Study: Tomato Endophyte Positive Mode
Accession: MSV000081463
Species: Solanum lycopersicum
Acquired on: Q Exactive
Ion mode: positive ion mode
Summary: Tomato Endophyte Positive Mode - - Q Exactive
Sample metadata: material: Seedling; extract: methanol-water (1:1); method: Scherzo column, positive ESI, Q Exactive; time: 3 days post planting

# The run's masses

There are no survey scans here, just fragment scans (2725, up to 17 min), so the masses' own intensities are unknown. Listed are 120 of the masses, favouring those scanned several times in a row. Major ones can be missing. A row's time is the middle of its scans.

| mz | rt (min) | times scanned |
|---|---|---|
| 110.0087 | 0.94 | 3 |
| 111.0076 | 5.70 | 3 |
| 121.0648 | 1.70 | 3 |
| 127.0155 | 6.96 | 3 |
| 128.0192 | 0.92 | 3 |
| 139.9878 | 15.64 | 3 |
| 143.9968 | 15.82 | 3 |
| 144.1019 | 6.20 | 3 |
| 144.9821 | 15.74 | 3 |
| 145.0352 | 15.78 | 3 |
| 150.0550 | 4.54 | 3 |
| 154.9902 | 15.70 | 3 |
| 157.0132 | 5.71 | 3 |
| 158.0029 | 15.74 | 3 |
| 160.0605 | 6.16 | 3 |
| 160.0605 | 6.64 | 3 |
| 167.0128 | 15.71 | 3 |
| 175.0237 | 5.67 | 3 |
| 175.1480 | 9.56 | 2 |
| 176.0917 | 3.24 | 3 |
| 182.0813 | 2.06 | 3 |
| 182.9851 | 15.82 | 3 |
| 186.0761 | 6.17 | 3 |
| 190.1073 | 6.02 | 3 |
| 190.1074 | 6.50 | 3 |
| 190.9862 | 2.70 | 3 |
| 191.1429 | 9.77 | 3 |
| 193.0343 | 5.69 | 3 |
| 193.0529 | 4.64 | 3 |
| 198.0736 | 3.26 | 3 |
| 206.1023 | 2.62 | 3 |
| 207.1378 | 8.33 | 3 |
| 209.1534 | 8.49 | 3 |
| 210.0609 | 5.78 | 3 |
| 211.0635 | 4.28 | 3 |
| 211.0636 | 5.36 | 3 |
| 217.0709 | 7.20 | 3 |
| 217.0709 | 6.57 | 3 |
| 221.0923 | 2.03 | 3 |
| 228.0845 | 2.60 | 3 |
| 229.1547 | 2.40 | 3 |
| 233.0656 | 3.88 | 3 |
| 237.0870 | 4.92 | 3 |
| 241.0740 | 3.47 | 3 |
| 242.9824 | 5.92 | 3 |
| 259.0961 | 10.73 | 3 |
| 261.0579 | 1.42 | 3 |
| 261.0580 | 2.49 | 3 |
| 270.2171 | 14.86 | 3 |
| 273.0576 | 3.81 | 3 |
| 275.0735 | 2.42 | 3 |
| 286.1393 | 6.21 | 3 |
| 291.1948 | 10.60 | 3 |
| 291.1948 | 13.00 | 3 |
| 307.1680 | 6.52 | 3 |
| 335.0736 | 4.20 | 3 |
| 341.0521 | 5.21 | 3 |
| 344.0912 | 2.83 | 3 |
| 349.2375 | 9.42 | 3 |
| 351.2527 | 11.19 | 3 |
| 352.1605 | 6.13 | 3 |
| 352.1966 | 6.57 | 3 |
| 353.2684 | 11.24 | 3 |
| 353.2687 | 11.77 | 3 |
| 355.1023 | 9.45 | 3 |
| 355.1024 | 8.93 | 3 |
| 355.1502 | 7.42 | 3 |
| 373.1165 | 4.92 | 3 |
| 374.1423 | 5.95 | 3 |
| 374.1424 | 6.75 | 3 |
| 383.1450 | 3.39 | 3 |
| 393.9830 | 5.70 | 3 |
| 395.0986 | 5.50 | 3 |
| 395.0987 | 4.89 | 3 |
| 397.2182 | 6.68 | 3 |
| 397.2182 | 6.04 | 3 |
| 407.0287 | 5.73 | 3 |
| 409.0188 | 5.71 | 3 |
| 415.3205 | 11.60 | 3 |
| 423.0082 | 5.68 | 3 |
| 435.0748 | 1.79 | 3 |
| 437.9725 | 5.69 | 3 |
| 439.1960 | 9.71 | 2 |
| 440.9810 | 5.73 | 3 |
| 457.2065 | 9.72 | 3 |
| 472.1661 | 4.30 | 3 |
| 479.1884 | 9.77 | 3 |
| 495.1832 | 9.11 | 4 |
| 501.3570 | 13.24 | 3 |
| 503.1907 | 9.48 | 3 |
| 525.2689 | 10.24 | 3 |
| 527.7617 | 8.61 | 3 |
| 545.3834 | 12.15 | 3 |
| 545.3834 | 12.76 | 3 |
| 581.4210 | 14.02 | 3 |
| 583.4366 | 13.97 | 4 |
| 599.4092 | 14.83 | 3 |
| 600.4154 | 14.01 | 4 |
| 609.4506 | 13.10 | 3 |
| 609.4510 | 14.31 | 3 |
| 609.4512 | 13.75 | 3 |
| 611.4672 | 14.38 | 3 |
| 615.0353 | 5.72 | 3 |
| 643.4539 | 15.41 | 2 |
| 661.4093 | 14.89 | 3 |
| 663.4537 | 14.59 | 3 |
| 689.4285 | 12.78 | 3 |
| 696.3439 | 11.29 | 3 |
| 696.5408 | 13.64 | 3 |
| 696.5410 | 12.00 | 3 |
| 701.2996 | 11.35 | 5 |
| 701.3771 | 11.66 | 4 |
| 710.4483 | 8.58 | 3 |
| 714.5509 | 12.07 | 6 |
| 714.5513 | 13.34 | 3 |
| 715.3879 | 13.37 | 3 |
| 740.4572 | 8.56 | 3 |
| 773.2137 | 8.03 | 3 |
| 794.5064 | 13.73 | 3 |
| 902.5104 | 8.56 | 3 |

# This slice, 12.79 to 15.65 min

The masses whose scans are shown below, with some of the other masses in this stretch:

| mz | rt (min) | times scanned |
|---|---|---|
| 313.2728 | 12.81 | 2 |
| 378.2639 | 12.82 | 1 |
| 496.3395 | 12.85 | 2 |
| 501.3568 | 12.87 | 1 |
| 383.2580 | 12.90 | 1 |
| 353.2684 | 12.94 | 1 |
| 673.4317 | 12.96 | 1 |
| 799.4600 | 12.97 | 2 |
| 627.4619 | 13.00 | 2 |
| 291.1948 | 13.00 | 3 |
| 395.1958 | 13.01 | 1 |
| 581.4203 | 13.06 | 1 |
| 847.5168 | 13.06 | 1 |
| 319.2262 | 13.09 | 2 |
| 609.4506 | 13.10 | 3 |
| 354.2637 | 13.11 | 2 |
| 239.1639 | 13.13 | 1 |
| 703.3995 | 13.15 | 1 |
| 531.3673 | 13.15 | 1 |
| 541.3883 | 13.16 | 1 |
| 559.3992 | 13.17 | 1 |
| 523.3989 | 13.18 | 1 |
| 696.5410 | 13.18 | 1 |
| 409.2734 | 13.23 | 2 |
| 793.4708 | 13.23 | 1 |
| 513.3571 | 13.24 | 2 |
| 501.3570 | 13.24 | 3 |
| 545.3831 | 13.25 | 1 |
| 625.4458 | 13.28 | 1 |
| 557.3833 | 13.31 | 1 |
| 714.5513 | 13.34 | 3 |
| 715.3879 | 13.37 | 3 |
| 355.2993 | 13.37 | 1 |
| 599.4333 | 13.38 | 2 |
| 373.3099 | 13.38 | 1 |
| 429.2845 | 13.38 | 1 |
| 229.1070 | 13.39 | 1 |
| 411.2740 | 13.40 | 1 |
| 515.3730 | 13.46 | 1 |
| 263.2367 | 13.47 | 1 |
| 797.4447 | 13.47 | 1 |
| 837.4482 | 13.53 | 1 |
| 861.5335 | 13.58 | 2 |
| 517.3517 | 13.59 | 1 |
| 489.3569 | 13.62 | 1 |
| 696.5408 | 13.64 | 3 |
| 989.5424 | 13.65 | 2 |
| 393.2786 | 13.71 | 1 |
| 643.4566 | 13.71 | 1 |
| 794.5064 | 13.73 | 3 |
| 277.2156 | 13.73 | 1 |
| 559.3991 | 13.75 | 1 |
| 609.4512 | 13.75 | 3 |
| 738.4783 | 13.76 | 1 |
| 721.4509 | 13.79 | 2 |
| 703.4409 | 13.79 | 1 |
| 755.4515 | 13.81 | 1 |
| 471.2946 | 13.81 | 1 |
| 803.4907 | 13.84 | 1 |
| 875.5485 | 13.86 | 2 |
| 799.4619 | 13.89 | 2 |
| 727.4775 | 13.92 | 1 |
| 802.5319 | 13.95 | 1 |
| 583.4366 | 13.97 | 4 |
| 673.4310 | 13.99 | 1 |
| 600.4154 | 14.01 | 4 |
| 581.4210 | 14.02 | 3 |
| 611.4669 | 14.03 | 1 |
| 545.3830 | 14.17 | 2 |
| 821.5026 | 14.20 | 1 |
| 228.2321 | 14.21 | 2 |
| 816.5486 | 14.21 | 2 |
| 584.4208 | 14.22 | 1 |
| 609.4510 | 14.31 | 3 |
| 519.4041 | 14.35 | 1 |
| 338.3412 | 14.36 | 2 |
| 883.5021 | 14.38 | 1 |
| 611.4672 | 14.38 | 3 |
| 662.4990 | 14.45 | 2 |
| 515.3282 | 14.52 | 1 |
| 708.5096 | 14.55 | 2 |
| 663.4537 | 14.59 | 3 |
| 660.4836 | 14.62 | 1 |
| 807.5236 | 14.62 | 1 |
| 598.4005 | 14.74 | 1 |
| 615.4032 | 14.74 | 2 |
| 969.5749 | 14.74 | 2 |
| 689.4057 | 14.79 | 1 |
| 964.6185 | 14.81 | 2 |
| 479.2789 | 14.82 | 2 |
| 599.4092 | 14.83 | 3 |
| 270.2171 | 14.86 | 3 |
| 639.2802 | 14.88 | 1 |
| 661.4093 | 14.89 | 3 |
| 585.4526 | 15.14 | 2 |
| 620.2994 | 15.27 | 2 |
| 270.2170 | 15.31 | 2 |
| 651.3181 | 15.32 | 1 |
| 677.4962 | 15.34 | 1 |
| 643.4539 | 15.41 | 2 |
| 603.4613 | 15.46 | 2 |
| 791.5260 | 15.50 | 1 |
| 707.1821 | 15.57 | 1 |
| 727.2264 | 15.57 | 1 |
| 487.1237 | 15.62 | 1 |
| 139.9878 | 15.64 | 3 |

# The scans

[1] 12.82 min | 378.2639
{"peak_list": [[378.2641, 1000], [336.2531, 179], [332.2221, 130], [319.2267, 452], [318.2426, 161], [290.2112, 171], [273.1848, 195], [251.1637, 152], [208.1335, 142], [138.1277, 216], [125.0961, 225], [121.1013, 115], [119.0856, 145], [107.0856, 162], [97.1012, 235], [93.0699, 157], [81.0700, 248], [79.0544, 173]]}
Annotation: Composition C22H36NO4+; not identified further. Estimated probability 0.98.
Peak formulas, by exact mass: 378.2641 C22H36NO4+ (precursor) | 336.2531 C20H34NO3+ (loss of C2H2O) | 332.2221 C20H30NO3+ (loss of C2H6O) | 319.2267 C20H31O3+ (loss of C2H5NO) | 318.2426 C20H32NO2+ (loss of C2H4O2) | 290.2112 C18H28NO2+ (loss of C4H8O2) | 273.1848 C18H25O2+ | 251.1637 C15H23O3+ | 208.1335 C12H18NO2+ | 138.1277 C9H16N+ | 125.0961 C8H13O+ | 121.1013 C9H13+ | 119.0856 C9H11+ | 107.0856 C8H11+ | 97.1012 C7H13+ | 93.0699 C7H9+ | 81.0700 C6H9+ | 79.0544 C6H7+

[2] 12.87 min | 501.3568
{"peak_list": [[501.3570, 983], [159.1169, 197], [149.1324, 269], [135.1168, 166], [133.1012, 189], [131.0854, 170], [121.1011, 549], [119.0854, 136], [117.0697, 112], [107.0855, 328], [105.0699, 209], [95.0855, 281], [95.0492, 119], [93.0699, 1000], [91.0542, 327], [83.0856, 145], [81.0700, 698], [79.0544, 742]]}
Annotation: Composition C31H49O5+; not identified further. Estimated probability 0.91.
Peak formulas, by exact mass: 501.3570 C31H49O5+ (precursor) | 159.1169 C12H15+ | 149.1324 C11H17+ | 135.1168 C10H15+ | 133.1012 C10H13+ | 131.0854 C10H11+ | 121.1011 C9H13+ | 119.0854 C9H11+ | 117.0697 C9H9+ | 107.0855 C8H11+ | 105.0699 C8H9+ | 95.0855 C7H11+ | 95.0492 C6H7O+ | 93.0699 C7H9+ | 91.0542 C7H7+ | 83.0856 C6H11+ | 81.0700 C6H9+ | 79.0544 C6H7+

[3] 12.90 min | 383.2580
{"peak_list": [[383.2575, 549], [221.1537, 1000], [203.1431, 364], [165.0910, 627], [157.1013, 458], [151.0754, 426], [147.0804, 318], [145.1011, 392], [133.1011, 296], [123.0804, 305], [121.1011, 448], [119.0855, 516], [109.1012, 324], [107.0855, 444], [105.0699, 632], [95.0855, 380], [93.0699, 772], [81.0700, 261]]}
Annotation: Composition C25H35O3+; not identified further. Estimated probability 1.00.
Peak formulas, by exact mass: 383.2575 C25H35O3+ (precursor) | 221.1537 C14H21O2+ | 203.1431 C14H19O+ | 165.0910 C10H13O2+ | 157.1013 C12H13+ | 151.0754 C9H11O2+ | 147.0804 C10H11O+ | 145.1011 C11H13+ | 133.1011 C10H13+ | 123.0804 C8H11O+ | 121.1011 C9H13+ | 119.0855 C9H11+ | 109.1012 C8H13+ | 107.0855 C8H11+ | 105.0699 C8H9+ | 95.0855 C7H11+ | 93.0699 C7H9+ | 81.0700 C6H9+

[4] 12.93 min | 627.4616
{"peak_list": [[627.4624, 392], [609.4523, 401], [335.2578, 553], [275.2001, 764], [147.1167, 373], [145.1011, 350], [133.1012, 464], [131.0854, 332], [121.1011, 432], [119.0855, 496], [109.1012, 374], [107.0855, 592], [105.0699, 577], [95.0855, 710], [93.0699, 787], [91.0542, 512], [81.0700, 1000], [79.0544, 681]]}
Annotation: Tentative composition C39H63O6+. Estimated probability 0.76.
Peak formulas, by exact mass: 627.4624 C39H63O6+ (precursor) | 609.4523 C39H61O5+ (loss of H2O) | 335.2578 C21H35O3+ | 275.2001 C18H27O2+ | 147.1167 C11H15+ | 145.1011 C11H13+ | 133.1012 C10H13+ | 131.0854 C10H11+ | 121.1011 C9H13+ | 119.0855 C9H11+ | 109.1012 C8H13+ | 107.0855 C8H11+ | 105.0699 C8H9+ | 95.0855 C7H11+ | 93.0699 C7H9+ | 91.0542 C7H7+ | 81.0700 C6H9+ | 79.0544 C6H7+

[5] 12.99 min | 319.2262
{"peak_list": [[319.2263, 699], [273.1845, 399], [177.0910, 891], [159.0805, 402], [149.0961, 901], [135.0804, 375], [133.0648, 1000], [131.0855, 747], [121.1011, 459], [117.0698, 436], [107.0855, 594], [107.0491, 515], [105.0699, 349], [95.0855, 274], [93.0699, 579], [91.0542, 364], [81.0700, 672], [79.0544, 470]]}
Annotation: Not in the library, but it fragments like FA 18:4 ethyl ester offset by +13.9793 = +O -H2. (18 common, 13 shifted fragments) Ion C20H31O3+, neutral C20H30O3. The link is tentative.
Peak formulas, by exact mass: 319.2263 C20H31O3+ (precursor) | 273.1845 C18H25O2+ (loss of C2H6O) | 177.0910 C11H13O2+ | 159.0805 C11H11O+ | 149.0961 C10H13O+ | 135.0804 C9H11O+ | 133.0648 C9H9O+ | 131.0855 C10H11+ | 121.1011 C9H13+ | 117.0698 C9H9+ | 107.0855 C8H11+ | 107.0491 C7H7O+ | 105.0699 C8H9+ | 95.0855 C7H11+ | 93.0699 C7H9+ | 91.0542 C7H7+ | 81.0700 C6H9+ | 79.0544 C6H7+

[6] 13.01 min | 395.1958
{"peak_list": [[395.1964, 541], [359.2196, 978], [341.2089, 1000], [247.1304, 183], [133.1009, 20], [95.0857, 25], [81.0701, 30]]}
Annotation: Likely formula C20H33ClO4 ([M+Na]+, ion C20H33ClNaO4+). Estimated probability 0.95.
Peak formulas, by exact mass: 395.1964 C20H33ClNaO4+ (precursor) | 359.2196 C20H32NaO4+ (loss of HCl) | 247.1304 C13H20NaO3+

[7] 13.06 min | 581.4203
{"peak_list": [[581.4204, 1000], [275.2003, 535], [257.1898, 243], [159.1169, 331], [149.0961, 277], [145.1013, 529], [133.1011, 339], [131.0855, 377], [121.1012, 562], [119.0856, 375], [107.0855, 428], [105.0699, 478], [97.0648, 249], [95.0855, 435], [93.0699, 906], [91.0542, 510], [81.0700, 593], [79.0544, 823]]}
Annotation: Precursor ion composition C37H57O5+; no structure assigned.
Peak formulas, by exact mass: 581.4204 C37H57O5+ (precursor) | 275.2003 C18H27O2+ | 257.1898 C18H25O+ | 159.1169 C12H15+ | 149.0961 C10H13O+ | 145.1013 C11H13+ | 133.1011 C10H13+ | 131.0855 C10H11+ | 121.1012 C9H13+ | 119.0856 C9H11+ | 107.0855 C8H11+ | 105.0699 C8H9+ | 97.0648 C6H9O+ | 95.0855 C7H11+ | 93.0699 C7H9+ | 91.0542 C7H7+ | 81.0700 C6H9+ | 79.0544 C6H7+

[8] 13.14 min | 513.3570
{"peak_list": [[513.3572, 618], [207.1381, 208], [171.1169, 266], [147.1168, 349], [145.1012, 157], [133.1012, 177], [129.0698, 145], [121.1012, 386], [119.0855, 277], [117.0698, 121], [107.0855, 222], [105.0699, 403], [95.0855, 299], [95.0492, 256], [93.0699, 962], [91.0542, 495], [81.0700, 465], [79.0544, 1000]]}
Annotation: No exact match. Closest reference: Enoxolone, CC1(C(=O)O)CCC2(C)CCC3(C)C(=C2C1)CC(=O)C1C2(C)CCC(O)C(C)(C)C2CCC13C ([M+H]+ 471.3469), shifted by +42.0106 (+C2H2O). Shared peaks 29, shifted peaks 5. Formula C32H48O5, [M+H]+. Treat the relationship as a lead only.
Peak formulas, by exact mass: 513.3572 C32H49O5+ (precursor) | 171.1169 C13H15+ | 147.1168 C11H15+ | 145.1012 C11H13+ | 133.1012 C10H13+ | 129.0698 C10H9+ | 121.1012 C9H13+ | 119.0855 C9H11+ | 117.0698 C9H9+ | 107.0855 C8H11+ | 105.0699 C8H9+ | 95.0855 C7H11+ | 95.0492 C6H7O+ | 93.0699 C7H9+ | 91.0542 C7H7+ | 81.0700 C6H9+ | 79.0544 C6H7+

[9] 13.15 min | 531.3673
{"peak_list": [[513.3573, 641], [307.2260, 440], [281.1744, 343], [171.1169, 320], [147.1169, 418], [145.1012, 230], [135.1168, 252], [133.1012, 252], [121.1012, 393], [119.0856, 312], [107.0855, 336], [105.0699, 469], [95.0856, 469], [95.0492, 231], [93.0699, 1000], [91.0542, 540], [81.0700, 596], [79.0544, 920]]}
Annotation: Composition C32H51O6+; not identified further. Estimated probability 0.94.
Peak formulas, by exact mass: 513.3573 C32H49O5+ (loss of H2O) | 307.2260 C19H31O3+ | 281.1744 C16H25O4+ | 171.1169 C13H15+ | 147.1169 C11H15+ | 145.1012 C11H13+ | 135.1168 C10H15+ | 133.1012 C10H13+ | 121.1012 C9H13+ | 119.0856 C9H11+ | 107.0855 C8H11+ | 105.0699 C8H9+ | 95.0856 C7H11+ | 95.0492 C6H7O+ | 93.0699 C7H9+ | 91.0542 C7H7+ | 81.0700 C6H9+ | 79.0544 C6H7+

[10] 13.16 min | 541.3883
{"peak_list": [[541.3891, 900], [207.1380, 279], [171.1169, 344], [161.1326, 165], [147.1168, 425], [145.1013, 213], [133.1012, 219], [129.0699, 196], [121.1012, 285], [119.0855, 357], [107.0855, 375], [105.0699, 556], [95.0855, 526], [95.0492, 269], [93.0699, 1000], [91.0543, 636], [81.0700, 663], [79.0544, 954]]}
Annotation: Composition C34H53O5+; not identified further. Estimated probability 0.98.
Peak formulas, by exact mass: 541.3891 C34H53O5+ (precursor) | 207.1380 C13H19O2+ | 171.1169 C13H15+ | 161.1326 C12H17+ | 147.1168 C11H15+ | 145.1013 C11H13+ | 133.1012 C10H13+ | 129.0699 C10H9+ | 121.1012 C9H13+ | 119.0855 C9H11+ | 107.0855 C8H11+ | 105.0699 C8H9+ | 95.0855 C7H11+ | 95.0492 C6H7O+ | 93.0699 C7H9+ | 91.0543 C7H7+ | 81.0700 C6H9+ | 79.0544 C6H7+

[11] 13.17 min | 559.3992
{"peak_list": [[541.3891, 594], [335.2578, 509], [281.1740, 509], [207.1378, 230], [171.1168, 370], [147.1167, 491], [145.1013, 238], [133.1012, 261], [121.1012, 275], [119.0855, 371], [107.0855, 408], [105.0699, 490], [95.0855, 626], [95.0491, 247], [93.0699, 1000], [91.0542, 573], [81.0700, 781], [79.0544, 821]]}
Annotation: Tentative composition C34H55O6+. Estimated probability 0.81.
Peak formulas, by exact mass: 541.3891 C34H53O5+ (loss of H2O) | 335.2578 C21H35O3+ | 281.1740 C16H25O4+ | 207.1378 C13H19O2+ | 171.1168 C13H15+ | 147.1167 C11H15+ | 145.1013 C11H13+ | 133.1012 C10H13+ | 121.1012 C9H13+ | 119.0855 C9H11+ | 107.0855 C8H11+ | 105.0699 C8H9+ | 95.0855 C7H11+ | 95.0491 C6H7O+ | 93.0699 C7H9+ | 91.0542 C7H7+ | 81.0700 C6H9+ | 79.0544 C6H7+

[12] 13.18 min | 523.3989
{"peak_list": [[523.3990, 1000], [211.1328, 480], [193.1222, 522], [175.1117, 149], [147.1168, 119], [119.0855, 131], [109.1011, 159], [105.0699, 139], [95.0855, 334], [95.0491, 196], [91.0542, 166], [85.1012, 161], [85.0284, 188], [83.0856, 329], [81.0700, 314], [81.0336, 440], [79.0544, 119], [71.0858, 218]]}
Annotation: Composition C31H55O6+; not identified further. Estimated probability 0.93.
Peak formulas, by exact mass: 523.3990 C31H55O6+ (precursor) | 211.1328 C12H19O3+ | 193.1222 C12H17O2+ | 175.1117 C12H15O+ | 147.1168 C11H15+ | 119.0855 C9H11+ | 109.1011 C8H13+ | 105.0699 C8H9+ | 95.0855 C7H11+ | 95.0491 C6H7O+ | 91.0542 C7H7+ | 85.1012 C6H13+ | 85.0284 C4H5O2+ | 83.0856 C6H11+ | 81.0700 C6H9+ | 81.0336 C5H5O+ | 79.0544 C6H7+ | 71.0858 C5H11+

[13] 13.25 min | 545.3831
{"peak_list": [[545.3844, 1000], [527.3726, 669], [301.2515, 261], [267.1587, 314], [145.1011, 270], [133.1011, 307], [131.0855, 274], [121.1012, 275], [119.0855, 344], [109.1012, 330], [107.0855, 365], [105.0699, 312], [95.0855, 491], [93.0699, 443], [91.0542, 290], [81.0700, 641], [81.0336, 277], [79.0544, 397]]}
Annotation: Composition C33H53O6+; not identified further. Estimated probability 0.94.
Peak formulas, by exact mass: 545.3844 C33H53O6+ (precursor) | 527.3726 C33H51O5+ (loss of H2O) | 301.2515 C21H33O+ | 267.1587 C15H23O4+ | 145.1011 C11H13+ | 133.1011 C10H13+ | 131.0855 C10H11+ | 121.1012 C9H13+ | 119.0855 C9H11+ | 109.1012 C8H13+ | 107.0855 C8H11+ | 105.0699 C8H9+ | 95.0855 C7H11+ | 93.0699 C7H9+ | 91.0542 C7H7+ | 81.0700 C6H9+ | 81.0336 C5H5O+ | 79.0544 C6H7+

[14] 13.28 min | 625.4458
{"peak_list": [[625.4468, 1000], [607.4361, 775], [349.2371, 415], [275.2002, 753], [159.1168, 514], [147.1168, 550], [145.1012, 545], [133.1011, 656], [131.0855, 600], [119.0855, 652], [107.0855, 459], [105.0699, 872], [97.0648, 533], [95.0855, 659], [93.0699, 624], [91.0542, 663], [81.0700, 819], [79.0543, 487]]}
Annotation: Tentative composition C39H61O6+. Estimated probability 0.81.
Peak formulas, by exact mass: 625.4468 C39H61O6+ (precursor) | 607.4361 C39H59O5+ (loss of H2O) | 349.2371 C21H33O4+ | 275.2002 C18H27O2+ | 159.1168 C12H15+ | 147.1168 C11H15+ | 145.1012 C11H13+ | 133.1011 C10H13+ | 131.0855 C10H11+ | 119.0855 C9H11+ | 107.0855 C8H11+ | 105.0699 C8H9+ | 97.0648 C6H9O+ | 95.0855 C7H11+ | 93.0699 C7H9+ | 91.0542 C7H7+ | 81.0700 C6H9+ | 79.0543 C6H7+

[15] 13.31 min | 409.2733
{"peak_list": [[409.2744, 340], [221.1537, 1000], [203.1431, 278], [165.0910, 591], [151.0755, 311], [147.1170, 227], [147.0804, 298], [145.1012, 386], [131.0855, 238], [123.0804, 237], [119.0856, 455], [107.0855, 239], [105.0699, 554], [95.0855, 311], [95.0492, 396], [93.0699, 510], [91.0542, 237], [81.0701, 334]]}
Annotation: Likely formula C27H36O3 ([M+H]+, ion C27H37O3+). Estimated probability 0.82.
Structure candidates for C27H36O3 [M+H]+, most likely first: Apo-10'-violaxanthal, CC(C=CC=O)=CC=CC=C(C)C=CC=C(C)C=CC12OC1(C)CC(O)CC2(C)C 0.23 | CC(C=CC=O)=CC=CC=C(C)C=CC=C(C)C1C=C2C(C)(C)CC(O)CC2(C)O1 (in silico) 0.05 | CC(=O)CCCC(C)(C)C(=O)C=CC(C)=CC=CC(C)=CC=CC=C(C)C=CC=O 0.03 | not listed 0.69
Peak formulas, by exact mass: 409.2744 C27H37O3+ (precursor) | 221.1537 C14H21O2+ | 203.1431 C14H19O+ | 165.0910 C10H13O2+ | 151.0755 C9H11O2+ | 147.1170 C11H15+ | 147.0804 C10H11O+ | 145.1012 C11H13+ | 131.0855 C10H11+ | 123.0804 C8H11O+ | 119.0856 C9H11+ | 107.0855 C8H11+ | 105.0699 C8H9+ | 95.0855 C7H11+ | 95.0492 C6H7O+ | 93.0699 C7H9+ | 91.0542 C7H7+ | 81.0701 C6H9+

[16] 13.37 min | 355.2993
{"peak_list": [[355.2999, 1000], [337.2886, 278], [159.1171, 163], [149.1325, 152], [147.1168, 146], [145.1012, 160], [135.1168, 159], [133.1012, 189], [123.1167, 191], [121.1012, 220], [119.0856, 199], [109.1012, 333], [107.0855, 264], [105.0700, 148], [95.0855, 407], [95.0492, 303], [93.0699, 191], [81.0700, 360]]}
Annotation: Composition C25H39O+; not identified further. Estimated probability 1.00.
Peak formulas, by exact mass: 355.2999 C25H39O+ (precursor) | 337.2886 C25H37+ (loss of H2O) | 159.1171 C12H15+ | 149.1325 C11H17+ | 147.1168 C11H15+ | 145.1012 C11H13+ | 135.1168 C10H15+ | 133.1012 C10H13+ | 123.1167 C9H15+ | 121.1012 C9H13+ | 119.0856 C9H11+ | 109.1012 C8H13+ | 107.0855 C8H11+ | 105.0700 C8H9+ | 95.0855 C7H11+ | 95.0492 C6H7O+ | 93.0699 C7H9+ | 81.0700 C6H9+

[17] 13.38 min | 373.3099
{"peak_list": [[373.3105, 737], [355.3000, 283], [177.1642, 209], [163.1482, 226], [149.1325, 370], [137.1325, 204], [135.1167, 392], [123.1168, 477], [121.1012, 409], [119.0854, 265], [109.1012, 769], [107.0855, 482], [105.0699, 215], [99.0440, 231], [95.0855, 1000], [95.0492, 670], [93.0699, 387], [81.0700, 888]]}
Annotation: Composition C25H41O2+; not identified further. Estimated probability 0.99. Class: Prenol lipids.
Peak formulas, by exact mass: 373.3105 C25H41O2+ (precursor) | 355.3000 C25H39O+ (loss of H2O) | 177.1642 C13H21+ | 163.1482 C12H19+ | 149.1325 C11H17+ | 137.1325 C10H17+ | 135.1167 C10H15+ | 123.1168 C9H15+ | 121.1012 C9H13+ | 119.0854 C9H11+ | 109.1012 C8H13+ | 107.0855 C8H11+ | 105.0699 C8H9+ | 99.0440 C5H7O2+ | 95.0855 C7H11+ | 95.0492 C6H7O+ | 93.0699 C7H9+ | 81.0700 C6H9+

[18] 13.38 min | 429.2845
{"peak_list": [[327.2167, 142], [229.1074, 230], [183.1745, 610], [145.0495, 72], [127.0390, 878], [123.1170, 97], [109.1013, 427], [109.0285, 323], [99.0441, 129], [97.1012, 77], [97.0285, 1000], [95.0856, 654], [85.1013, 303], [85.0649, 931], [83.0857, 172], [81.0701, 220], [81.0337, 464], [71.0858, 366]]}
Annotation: Composition C23H41O7+; not identified further. Estimated probability 0.94.
Peak formulas, by exact mass: 327.2167 C18H31O5+ | 229.1074 C11H17O5+ | 183.1745 C12H23O+ | 145.0495 C6H9O4+ | 127.0390 C6H7O3+ | 123.1170 C9H15+ | 109.1013 C8H13+ | 109.0285 C6H5O2+ | 99.0441 C5H7O2+ | 97.1012 C7H13+ | 97.0285 C5H5O2+ | 95.0856 C7H11+ | 85.1013 C6H13+ | 85.0649 C5H9O+ | 83.0857 C6H11+ | 81.0701 C6H9+ | 81.0337 C5H5O+ | 71.0858 C5H11+

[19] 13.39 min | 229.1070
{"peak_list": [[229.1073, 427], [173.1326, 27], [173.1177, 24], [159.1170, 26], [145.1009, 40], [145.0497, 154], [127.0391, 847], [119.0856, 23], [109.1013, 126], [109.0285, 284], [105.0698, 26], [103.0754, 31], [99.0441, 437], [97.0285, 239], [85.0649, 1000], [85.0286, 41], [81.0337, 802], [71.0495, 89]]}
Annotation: Composition C11H17O5+; not identified further. Estimated probability 1.00.
Peak formulas, by exact mass: 229.1073 C11H17O5+ (precursor) | 145.0497 C6H9O4+ (loss of C5H8O) | 127.0391 C6H7O3+ | 109.1013 C8H13+ | 109.0285 C6H5O2+ | 99.0441 C5H7O2+ | 97.0285 C5H5O2+ | 85.0649 C5H9O+ | 85.0286 C4H5O2+ | 81.0337 C5H5O+ | 71.0495 C4H7O+

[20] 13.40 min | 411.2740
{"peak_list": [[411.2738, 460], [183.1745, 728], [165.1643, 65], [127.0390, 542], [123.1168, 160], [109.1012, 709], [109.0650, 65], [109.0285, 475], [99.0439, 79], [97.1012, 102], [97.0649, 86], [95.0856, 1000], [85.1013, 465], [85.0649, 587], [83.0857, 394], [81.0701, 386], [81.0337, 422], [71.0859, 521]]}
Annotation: Composition C23H39O6+; not identified further. Estimated probability 0.92.
Peak formulas, by exact mass: 411.2738 C23H39O6+ (precursor) | 183.1745 C12H23O+ | 165.1643 C12H21+ | 127.0390 C6H7O3+ | 123.1168 C9H15+ | 109.1012 C8H13+ | 109.0650 C7H9O+ | 109.0285 C6H5O2+ | 99.0439 C5H7O2+ | 97.1012 C7H13+ | 97.0649 C6H9O+ | 95.0856 C7H11+ | 85.1013 C6H13+ | 85.0649 C5H9O+ | 83.0857 C6H11+ | 81.0701 C6H9+ | 81.0337 C5H5O+ | 71.0859 C5H11+

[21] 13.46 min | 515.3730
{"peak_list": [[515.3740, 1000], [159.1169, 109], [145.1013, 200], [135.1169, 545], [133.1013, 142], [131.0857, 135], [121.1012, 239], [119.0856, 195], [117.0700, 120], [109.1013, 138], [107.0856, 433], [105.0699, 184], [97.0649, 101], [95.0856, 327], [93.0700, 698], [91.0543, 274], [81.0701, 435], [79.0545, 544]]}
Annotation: Composition C32H51O5+; not identified further. Estimated probability 0.99.
Peak formulas, by exact mass: 515.3740 C32H51O5+ (precursor) | 159.1169 C12H15+ | 145.1013 C11H13+ | 135.1169 C10H15+ | 133.1013 C10H13+ | 131.0857 C10H11+ | 121.1012 C9H13+ | 119.0856 C9H11+ | 117.0700 C9H9+ | 109.1013 C8H13+ | 107.0856 C8H11+ | 105.0699 C8H9+ | 97.0649 C6H9O+ | 95.0856 C7H11+ | 93.0700 C7H9+ | 91.0543 C7H7+ | 81.0701 C6H9+ | 79.0545 C6H7+

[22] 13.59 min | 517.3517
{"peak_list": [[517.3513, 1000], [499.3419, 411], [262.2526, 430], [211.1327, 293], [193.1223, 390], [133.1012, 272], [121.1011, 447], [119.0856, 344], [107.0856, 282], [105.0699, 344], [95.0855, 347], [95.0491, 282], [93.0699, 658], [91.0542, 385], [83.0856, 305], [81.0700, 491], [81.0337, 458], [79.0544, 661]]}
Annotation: Composition C31H49O6+; not identified further. Estimated probability 0.98.
Peak formulas, by exact mass: 517.3513 C31H49O6+ (precursor) | 499.3419 C31H47O5+ (loss of H2O) | 211.1327 C12H19O3+ | 193.1223 C12H17O2+ | 133.1012 C10H13+ | 121.1011 C9H13+ | 119.0856 C9H11+ | 107.0856 C8H11+ | 105.0699 C8H9+ | 95.0855 C7H11+ | 95.0491 C6H7O+ | 93.0699 C7H9+ | 91.0542 C7H7+ | 83.0856 C6H11+ | 81.0700 C6H9+ | 81.0337 C5H5O+ | 79.0544 C6H7+

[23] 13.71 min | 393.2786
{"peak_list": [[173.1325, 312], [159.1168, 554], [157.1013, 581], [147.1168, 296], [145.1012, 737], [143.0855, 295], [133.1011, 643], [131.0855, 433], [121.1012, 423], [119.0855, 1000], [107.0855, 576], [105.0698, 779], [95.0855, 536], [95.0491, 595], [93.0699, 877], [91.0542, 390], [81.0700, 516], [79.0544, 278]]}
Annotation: Likely formula C27H36O2 ([M+H]+, ion C27H37O2+). Estimated probability 0.75. Class: Prenol lipids.
Structure candidates for C27H36O2 [M+H]+, most likely first: 3-hydroxy-10'-apo-alpha-carotenal, CC(C=CC=O)=CC=CC=C(C)C=CC=C(C)C=CC1C(C)=CC(O)CC1(C)C 0.37 | not listed 0.63
Peak formulas, by exact mass: 173.1325 C13H17+ | 159.1168 C12H15+ | 157.1013 C12H13+ | 147.1168 C11H15+ | 145.1012 C11H13+ | 143.0855 C11H11+ | 133.1011 C10H13+ | 131.0855 C10H11+ | 121.1012 C9H13+ | 119.0855 C9H11+ | 107.0855 C8H11+ | 105.0698 C8H9+ | 95.0855 C7H11+ | 95.0491 C6H7O+ | 93.0699 C7H9+ | 91.0542 C7H7+ | 81.0700 C6H9+ | 79.0544 C6H7+

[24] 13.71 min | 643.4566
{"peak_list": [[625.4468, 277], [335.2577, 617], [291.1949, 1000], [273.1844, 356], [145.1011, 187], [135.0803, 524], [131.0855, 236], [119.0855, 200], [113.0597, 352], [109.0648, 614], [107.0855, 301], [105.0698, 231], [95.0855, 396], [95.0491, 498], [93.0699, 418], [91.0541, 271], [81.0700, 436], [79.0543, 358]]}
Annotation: Tentative composition C39H63O7+. Estimated probability 0.89.
Peak formulas, by exact mass: 625.4468 C39H61O6+ (loss of H2O) | 335.2577 C21H35O3+ | 291.1949 C18H27O3+ | 273.1844 C18H25O2+ | 145.1011 C11H13+ | 135.0803 C9H11O+ | 131.0855 C10H11+ | 119.0855 C9H11+ | 113.0597 C6H9O2+ | 109.0648 C7H9O+ | 107.0855 C8H11+ | 105.0698 C8H9+ | 95.0855 C7H11+ | 95.0491 C6H7O+ | 93.0699 C7H9+ | 91.0541 C7H7+ | 81.0700 C6H9+ | 79.0543 C6H7+

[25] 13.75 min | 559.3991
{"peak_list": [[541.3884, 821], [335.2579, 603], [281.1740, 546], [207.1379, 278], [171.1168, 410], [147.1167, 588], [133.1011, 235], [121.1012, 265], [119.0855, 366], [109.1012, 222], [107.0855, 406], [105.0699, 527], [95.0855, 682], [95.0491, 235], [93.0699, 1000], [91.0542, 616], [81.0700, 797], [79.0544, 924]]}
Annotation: Tentative composition C34H55O6+. Estimated probability 0.81.
Peak formulas, by exact mass: 541.3884 C34H53O5+ (loss of H2O) | 335.2579 C21H35O3+ | 281.1740 C16H25O4+ | 207.1379 C13H19O2+ | 171.1168 C13H15+ | 147.1167 C11H15+ | 133.1011 C10H13+ | 121.1012 C9H13+ | 119.0855 C9H11+ | 109.1012 C8H13+ | 107.0855 C8H11+ | 105.0699 C8H9+ | 95.0855 C7H11+ | 95.0491 C6H7O+ | 93.0699 C7H9+ | 91.0542 C7H7+ | 81.0700 C6H9+ | 79.0544 C6H7+

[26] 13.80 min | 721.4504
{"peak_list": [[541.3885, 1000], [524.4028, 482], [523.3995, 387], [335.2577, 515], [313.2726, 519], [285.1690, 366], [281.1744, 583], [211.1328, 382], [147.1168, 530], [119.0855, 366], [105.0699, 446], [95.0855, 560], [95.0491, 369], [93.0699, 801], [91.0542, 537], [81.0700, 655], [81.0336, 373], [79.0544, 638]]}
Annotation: Tentative composition C40H65O11+. This ion alone may not settle the call. Estimated probability 0.63.
Peak formulas, by exact mass: 541.3885 C34H53O5+ | 524.4028 C38H52O+• | 523.3995 C31H55O6+ | 335.2577 C21H35O3+ | 313.2726 C19H37O3+ | 285.1690 C15H25O5+ | 281.1744 C16H25O4+ | 211.1328 C12H19O3+ | 147.1168 C11H15+ | 119.0855 C9H11+ | 105.0699 C8H9+ | 95.0855 C7H11+ | 95.0491 C6H7O+ | 93.0699 C7H9+ | 91.0542 C7H7+ | 81.0700 C6H9+ | 81.0336 C5H5O+ | 79.0544 C6H7+

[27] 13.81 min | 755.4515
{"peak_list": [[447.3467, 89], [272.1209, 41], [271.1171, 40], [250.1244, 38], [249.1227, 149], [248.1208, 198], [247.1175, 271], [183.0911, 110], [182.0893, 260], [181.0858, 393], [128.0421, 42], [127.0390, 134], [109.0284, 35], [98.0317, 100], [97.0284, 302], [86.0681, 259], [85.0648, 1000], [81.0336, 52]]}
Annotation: Fragments with one fitting formula: 127.0390 C6H7O3+, 97.0284 C5H5O2+, 85.0648 C5H9O+, 81.0336 C5H5O+.

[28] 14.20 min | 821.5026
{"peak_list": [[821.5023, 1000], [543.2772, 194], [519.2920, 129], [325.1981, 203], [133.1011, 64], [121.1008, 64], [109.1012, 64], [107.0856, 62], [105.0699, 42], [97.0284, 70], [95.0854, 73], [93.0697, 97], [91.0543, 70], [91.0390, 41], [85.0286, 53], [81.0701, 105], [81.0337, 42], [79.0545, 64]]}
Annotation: Fragments with one fitting formula: 133.1011 C10H13+, 121.1008 C9H13+, 109.1012 C8H13+, 107.0856 C8H11+, 105.0699 C8H9+, 97.0284 C5H5O2+, 95.0854 C7H11+, 93.0697 C7H9+, 91.0543 C7H7+, 91.0390 C3H7O3+, 85.0286 C4H5O2+, 81.0701 C6H9+, 81.0337 C5H5O+, 79.0545 C6H7+.

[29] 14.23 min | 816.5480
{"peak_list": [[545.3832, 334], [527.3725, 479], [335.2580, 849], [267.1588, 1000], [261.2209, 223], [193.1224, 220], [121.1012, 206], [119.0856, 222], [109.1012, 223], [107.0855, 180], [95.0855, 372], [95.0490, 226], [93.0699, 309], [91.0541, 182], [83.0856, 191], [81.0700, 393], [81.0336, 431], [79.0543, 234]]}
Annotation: Fragments with one fitting formula: 121.1012 C9H13+, 119.0856 C9H11+, 109.1012 C8H13+, 107.0855 C8H11+, 95.0855 C7H11+, 95.0490 C6H7O+, 93.0699 C7H9+, 91.0541 C7H7+, 83.0856 C6H11+, 81.0700 C6H9+, 81.0336 C5H5O+, 79.0543 C6H7+.

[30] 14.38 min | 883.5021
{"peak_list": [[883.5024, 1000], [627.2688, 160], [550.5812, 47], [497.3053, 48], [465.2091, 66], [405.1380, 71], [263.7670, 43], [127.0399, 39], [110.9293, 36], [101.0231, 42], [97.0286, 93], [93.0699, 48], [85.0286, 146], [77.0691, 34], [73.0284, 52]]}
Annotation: Likely formula C44H76O16 ([M+Na]+, ion C44H76NaO16+). This scan alone may not settle the call. Estimated probability 0.75.
Peak formulas, by exact mass: 883.5024 C44H76NaO16+ (precursor) | 465.2091 C22H34NaO9+ | 127.0399 C6H7O3+ | 101.0231 C4H5O3+ | 97.0286 C5H5O2+ | 93.0699 C7H9+ | 85.0286 C4H5O2+ | 73.0284 C3H5O2+

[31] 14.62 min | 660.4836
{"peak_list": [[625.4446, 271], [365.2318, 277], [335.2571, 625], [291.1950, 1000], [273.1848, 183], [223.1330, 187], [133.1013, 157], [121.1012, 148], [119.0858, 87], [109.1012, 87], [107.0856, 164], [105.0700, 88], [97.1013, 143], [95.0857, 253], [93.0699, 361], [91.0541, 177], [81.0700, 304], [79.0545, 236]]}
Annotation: Likely formula C39H62O7 ([M+NH4]+, ion C39H66NO7+). Estimated probability 0.70.
Peak formulas, by exact mass: 625.4446 C39H61O6+ (loss of H2O + NH3) | 365.2318 C21H33O5+ | 335.2571 C21H35O3+ | 291.1950 C18H27O3+ | 273.1848 C18H25O2+ | 223.1330 C13H19O3+ | 133.1013 C10H13+ | 121.1012 C9H13+ | 119.0858 C9H11+ | 109.1012 C8H13+ | 107.0856 C8H11+ | 105.0700 C8H9+ | 97.1013 C7H13+ | 95.0857 C7H11+ | 93.0699 C7H9+ | 91.0541 C7H7+ | 81.0700 C6H9+ | 79.0545 C6H7+

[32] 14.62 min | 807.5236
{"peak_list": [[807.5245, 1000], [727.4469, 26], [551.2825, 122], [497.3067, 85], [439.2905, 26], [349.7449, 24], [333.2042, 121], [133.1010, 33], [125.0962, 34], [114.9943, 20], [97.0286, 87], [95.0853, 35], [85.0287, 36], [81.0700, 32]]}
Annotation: Fragments with one fitting formula: 133.1010 C10H13+, 125.0962 C8H13O+, 97.0286 C5H5O2+, 95.0853 C7H11+, 85.0287 C4H5O2+, 81.0700 C6H9+.

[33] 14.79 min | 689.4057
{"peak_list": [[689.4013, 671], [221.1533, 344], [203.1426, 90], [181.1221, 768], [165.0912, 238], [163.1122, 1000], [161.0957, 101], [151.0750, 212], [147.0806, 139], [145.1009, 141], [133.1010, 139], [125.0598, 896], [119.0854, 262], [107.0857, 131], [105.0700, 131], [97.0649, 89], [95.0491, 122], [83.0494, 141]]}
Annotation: Candidate ion formulas, none certain: C42H57O8+ 0.44; C30H61N2O15+ 0.09. Fragments with one fitting formula: 163.1122 C11H15O+, 145.1009 C11H13+, 133.1010 C10H13+, 125.0598 C7H9O2+, 119.0854 C9H11+, 107.0857 C8H11+, 105.0700 C8H9+, 97.0649 C6H9O+, 95.0491 C6H7O+, 83.0494 C5H7O+.

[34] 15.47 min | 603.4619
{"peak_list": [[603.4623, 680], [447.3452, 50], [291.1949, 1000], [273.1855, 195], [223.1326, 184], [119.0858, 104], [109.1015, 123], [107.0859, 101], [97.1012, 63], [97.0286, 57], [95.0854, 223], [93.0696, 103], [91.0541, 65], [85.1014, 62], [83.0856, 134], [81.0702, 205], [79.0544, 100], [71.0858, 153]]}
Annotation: Tentative composition C37H63O6+. Estimated probability 0.58.
Peak formulas, by exact mass: 603.4623 C37H63O6+ (precursor) | 447.3452 C28H47O4+ | 291.1949 C18H27O3+ | 273.1855 C18H25O2+ | 223.1326 C13H19O3+ | 119.0858 C9H11+ | 109.1015 C8H13+ | 107.0859 C8H11+ | 97.1012 C7H13+ | 97.0286 C5H5O2+ | 95.0854 C7H11+ | 93.0696 C7H9+ | 91.0541 C7H7+ | 85.1014 C6H13+ | 83.0856 C6H11+ | 81.0702 C6H9+ | 79.0544 C6H7+ | 71.0858 C5H11+

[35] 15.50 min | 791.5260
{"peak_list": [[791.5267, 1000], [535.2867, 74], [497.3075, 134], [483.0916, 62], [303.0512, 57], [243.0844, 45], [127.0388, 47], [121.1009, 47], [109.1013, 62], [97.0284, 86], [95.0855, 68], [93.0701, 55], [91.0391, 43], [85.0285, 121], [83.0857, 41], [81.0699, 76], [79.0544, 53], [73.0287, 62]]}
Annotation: Fragments with one fitting formula: 121.1009 C9H13+, 109.1013 C8H13+, 97.0284 C5H5O2+, 95.0855 C7H11+, 93.0701 C7H9+, 91.0391 C3H7O3+, 85.0285 C4H5O2+, 83.0857 C6H11+, 81.0699 C6H9+, 79.0544 C6H7+, 73.0287 C3H5O2+.

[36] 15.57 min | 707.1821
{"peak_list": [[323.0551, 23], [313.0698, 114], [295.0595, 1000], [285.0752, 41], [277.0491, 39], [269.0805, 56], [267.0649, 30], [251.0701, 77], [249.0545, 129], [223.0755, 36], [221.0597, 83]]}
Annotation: Tentative composition C32H35O18+. Estimated probability 0.62.
Structure candidates for C32H34O18 [M+H]+, most likely first: O=C(OC1CC(O)(C(=O)O)CC(O)C1O)C1=Cc2cc(O)c(O)cc2C(c2ccc(O)c(O)c2)C1C(=O)OC1CC(O)(C(=O)O)CC(O)C1O 0.18 | O=C(C=Cc1ccc(O)c2c1C(C(=O)OC1CC(O)(C(=O)O)CC(O)C1O)C(c1ccc(O)c(O)c1)O2)OC1CC(O)(C(=O)O)CC(O)C1O 0.03 | not listed 0.79
Peak formulas, by exact mass: 313.0698 C17H13O6+ | 295.0595 C17H11O5+ | 285.0752 C16H13O5+ | 269.0805 C16H13O4+ | 251.0701 C16H11O3+ | 249.0545 C16H9O3+ | 221.0597 C15H9O2+

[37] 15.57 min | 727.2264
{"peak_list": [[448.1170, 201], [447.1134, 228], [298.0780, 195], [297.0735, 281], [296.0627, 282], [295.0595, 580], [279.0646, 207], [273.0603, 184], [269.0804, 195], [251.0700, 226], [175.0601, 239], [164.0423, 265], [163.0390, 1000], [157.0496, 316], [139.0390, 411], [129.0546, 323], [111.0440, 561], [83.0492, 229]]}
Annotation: Likely formula C32H36O18 ([M+NH4]+, ion C32H40NO18+). The selected precursor is its M+1 isotope peak. Estimated probability 0.89.

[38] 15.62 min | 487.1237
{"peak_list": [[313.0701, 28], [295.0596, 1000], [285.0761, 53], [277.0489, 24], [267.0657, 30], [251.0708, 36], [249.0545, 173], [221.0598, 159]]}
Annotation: Likely formula C24H22O11 ([M+H]+, ion C24H23O11+). Estimated probability 0.84.
Peak formulas, by exact mass: 295.0596 C17H11O5+ | 285.0761 C16H13O5+ | 249.0545 C16H9O3+ | 221.0598 C15H9O2+

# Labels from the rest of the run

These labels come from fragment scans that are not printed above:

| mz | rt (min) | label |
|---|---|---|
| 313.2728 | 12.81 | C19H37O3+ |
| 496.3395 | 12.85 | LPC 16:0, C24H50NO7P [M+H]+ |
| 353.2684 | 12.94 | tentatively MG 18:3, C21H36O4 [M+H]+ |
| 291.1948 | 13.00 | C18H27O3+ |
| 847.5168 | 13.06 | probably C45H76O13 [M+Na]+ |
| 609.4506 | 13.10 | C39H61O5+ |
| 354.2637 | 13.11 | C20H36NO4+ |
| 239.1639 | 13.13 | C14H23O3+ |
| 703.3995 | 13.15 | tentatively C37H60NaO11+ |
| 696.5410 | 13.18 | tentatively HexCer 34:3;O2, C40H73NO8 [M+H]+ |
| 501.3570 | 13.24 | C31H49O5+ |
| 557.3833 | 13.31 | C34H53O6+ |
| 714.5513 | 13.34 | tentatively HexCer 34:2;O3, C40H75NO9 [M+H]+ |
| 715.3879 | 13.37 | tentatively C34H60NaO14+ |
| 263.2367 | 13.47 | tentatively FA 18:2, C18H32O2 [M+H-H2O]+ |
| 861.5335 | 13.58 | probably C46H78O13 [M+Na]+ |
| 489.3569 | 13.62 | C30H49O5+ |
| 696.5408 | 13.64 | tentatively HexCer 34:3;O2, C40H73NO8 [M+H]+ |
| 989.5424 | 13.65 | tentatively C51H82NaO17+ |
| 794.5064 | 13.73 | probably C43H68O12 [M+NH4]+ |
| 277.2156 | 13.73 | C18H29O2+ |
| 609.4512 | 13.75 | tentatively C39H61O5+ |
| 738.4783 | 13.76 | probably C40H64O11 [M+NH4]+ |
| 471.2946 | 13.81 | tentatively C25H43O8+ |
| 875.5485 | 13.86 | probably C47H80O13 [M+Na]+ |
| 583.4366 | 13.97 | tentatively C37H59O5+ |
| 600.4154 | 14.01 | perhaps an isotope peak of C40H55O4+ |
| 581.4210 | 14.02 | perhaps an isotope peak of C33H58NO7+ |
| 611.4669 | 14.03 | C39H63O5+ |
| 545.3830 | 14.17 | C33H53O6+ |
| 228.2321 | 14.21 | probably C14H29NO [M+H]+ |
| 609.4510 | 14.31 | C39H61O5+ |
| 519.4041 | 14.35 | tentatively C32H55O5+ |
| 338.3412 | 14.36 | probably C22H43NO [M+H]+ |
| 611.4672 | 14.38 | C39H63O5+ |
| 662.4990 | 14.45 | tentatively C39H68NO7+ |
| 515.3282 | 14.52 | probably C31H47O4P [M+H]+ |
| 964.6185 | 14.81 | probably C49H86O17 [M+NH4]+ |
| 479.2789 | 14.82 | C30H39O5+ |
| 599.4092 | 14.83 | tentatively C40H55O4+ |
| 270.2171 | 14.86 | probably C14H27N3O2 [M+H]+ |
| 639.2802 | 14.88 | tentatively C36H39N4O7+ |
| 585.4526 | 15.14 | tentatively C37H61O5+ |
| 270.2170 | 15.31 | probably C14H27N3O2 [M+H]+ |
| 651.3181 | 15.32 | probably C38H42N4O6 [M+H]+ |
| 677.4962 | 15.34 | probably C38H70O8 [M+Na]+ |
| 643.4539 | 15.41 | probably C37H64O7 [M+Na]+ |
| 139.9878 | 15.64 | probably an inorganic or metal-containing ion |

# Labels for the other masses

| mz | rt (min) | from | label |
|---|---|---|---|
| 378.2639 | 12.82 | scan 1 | C22H36NO4+ |
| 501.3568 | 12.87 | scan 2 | C31H49O5+ |
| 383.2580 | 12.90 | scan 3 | C25H35O3+ |
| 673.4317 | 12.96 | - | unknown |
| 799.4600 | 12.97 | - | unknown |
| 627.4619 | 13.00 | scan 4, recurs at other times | tentatively C39H63O6+ (perhaps background, or a peak's tail) |
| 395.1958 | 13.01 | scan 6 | probably C20H33ClO4 [M+Na]+ |
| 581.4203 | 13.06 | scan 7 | C37H57O5+ |
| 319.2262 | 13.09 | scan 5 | C20H31O3+ |
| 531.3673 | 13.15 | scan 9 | C32H51O6+ |
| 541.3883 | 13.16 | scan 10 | C34H53O5+ |
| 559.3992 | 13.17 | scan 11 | tentatively C34H55O6+ |
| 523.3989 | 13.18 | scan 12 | C31H55O6+ |
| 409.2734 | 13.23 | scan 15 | probably C27H36O3 [M+H]+ |
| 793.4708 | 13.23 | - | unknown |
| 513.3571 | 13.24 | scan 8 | probably C32H48O5 [M+H]+ |
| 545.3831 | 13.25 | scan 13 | C33H53O6+ |
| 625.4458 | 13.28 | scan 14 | tentatively C39H61O6+ |
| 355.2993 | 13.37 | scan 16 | C25H39O+ |
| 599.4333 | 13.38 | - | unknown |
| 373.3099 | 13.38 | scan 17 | C25H41O2+ |
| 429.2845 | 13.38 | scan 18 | C23H41O7+ |
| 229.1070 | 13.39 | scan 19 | C11H17O5+ |
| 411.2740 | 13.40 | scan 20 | C23H39O6+ |
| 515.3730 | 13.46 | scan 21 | C32H51O5+ |
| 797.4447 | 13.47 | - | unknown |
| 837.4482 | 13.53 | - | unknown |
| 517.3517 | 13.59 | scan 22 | C31H49O6+ |
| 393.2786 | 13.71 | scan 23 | probably C27H36O2 [M+H]+ |
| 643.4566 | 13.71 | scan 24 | tentatively C39H63O7+ |
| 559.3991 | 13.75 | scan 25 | tentatively C34H55O6+ |
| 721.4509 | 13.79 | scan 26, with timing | probably [M+H]+ of the molecule that gives 738.4783 (C40H64O11) |
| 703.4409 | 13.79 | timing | probably [M+H-H2O]+ of the molecule that gives 738.4783 (C40H64O11) |
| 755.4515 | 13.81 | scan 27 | unknown |
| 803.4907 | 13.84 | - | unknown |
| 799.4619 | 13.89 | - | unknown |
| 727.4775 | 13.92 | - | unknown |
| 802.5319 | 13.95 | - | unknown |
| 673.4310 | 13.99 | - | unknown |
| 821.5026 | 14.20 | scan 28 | unknown |
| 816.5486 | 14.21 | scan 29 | unknown |
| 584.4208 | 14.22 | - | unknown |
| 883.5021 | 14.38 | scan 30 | probably C44H76O16 [M+Na]+ |
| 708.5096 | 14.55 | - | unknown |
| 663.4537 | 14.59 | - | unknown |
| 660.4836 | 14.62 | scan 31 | probably C39H62O7 [M+NH4]+ |
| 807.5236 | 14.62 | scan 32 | unknown |
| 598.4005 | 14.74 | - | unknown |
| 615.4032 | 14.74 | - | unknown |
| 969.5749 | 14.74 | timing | probably [M+Na]+ of the molecule that gives 964.6185 (C49H86O17) |
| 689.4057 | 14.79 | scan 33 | unknown |
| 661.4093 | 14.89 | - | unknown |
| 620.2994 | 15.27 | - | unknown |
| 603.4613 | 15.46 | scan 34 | tentatively C37H63O6+ |
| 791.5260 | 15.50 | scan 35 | unknown |
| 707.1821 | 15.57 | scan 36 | tentatively C32H35O18+ |
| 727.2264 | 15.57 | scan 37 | perhaps an isotope peak of C32H40NO18+ |
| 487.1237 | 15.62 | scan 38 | probably C24H22O11 [M+H]+ |

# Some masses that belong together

- At 13.76 min, 3 masses probably come from one molecule, C40H64O11: 738.4783 [M+NH4]+, 721.4509 [M+H]+ and 703.4409 [M+H-H2O]+.
- At 14.81 min, 2 masses probably come from one molecule, C49H86O17: 964.6185 [M+NH4]+ and 969.5749 [M+Na]+.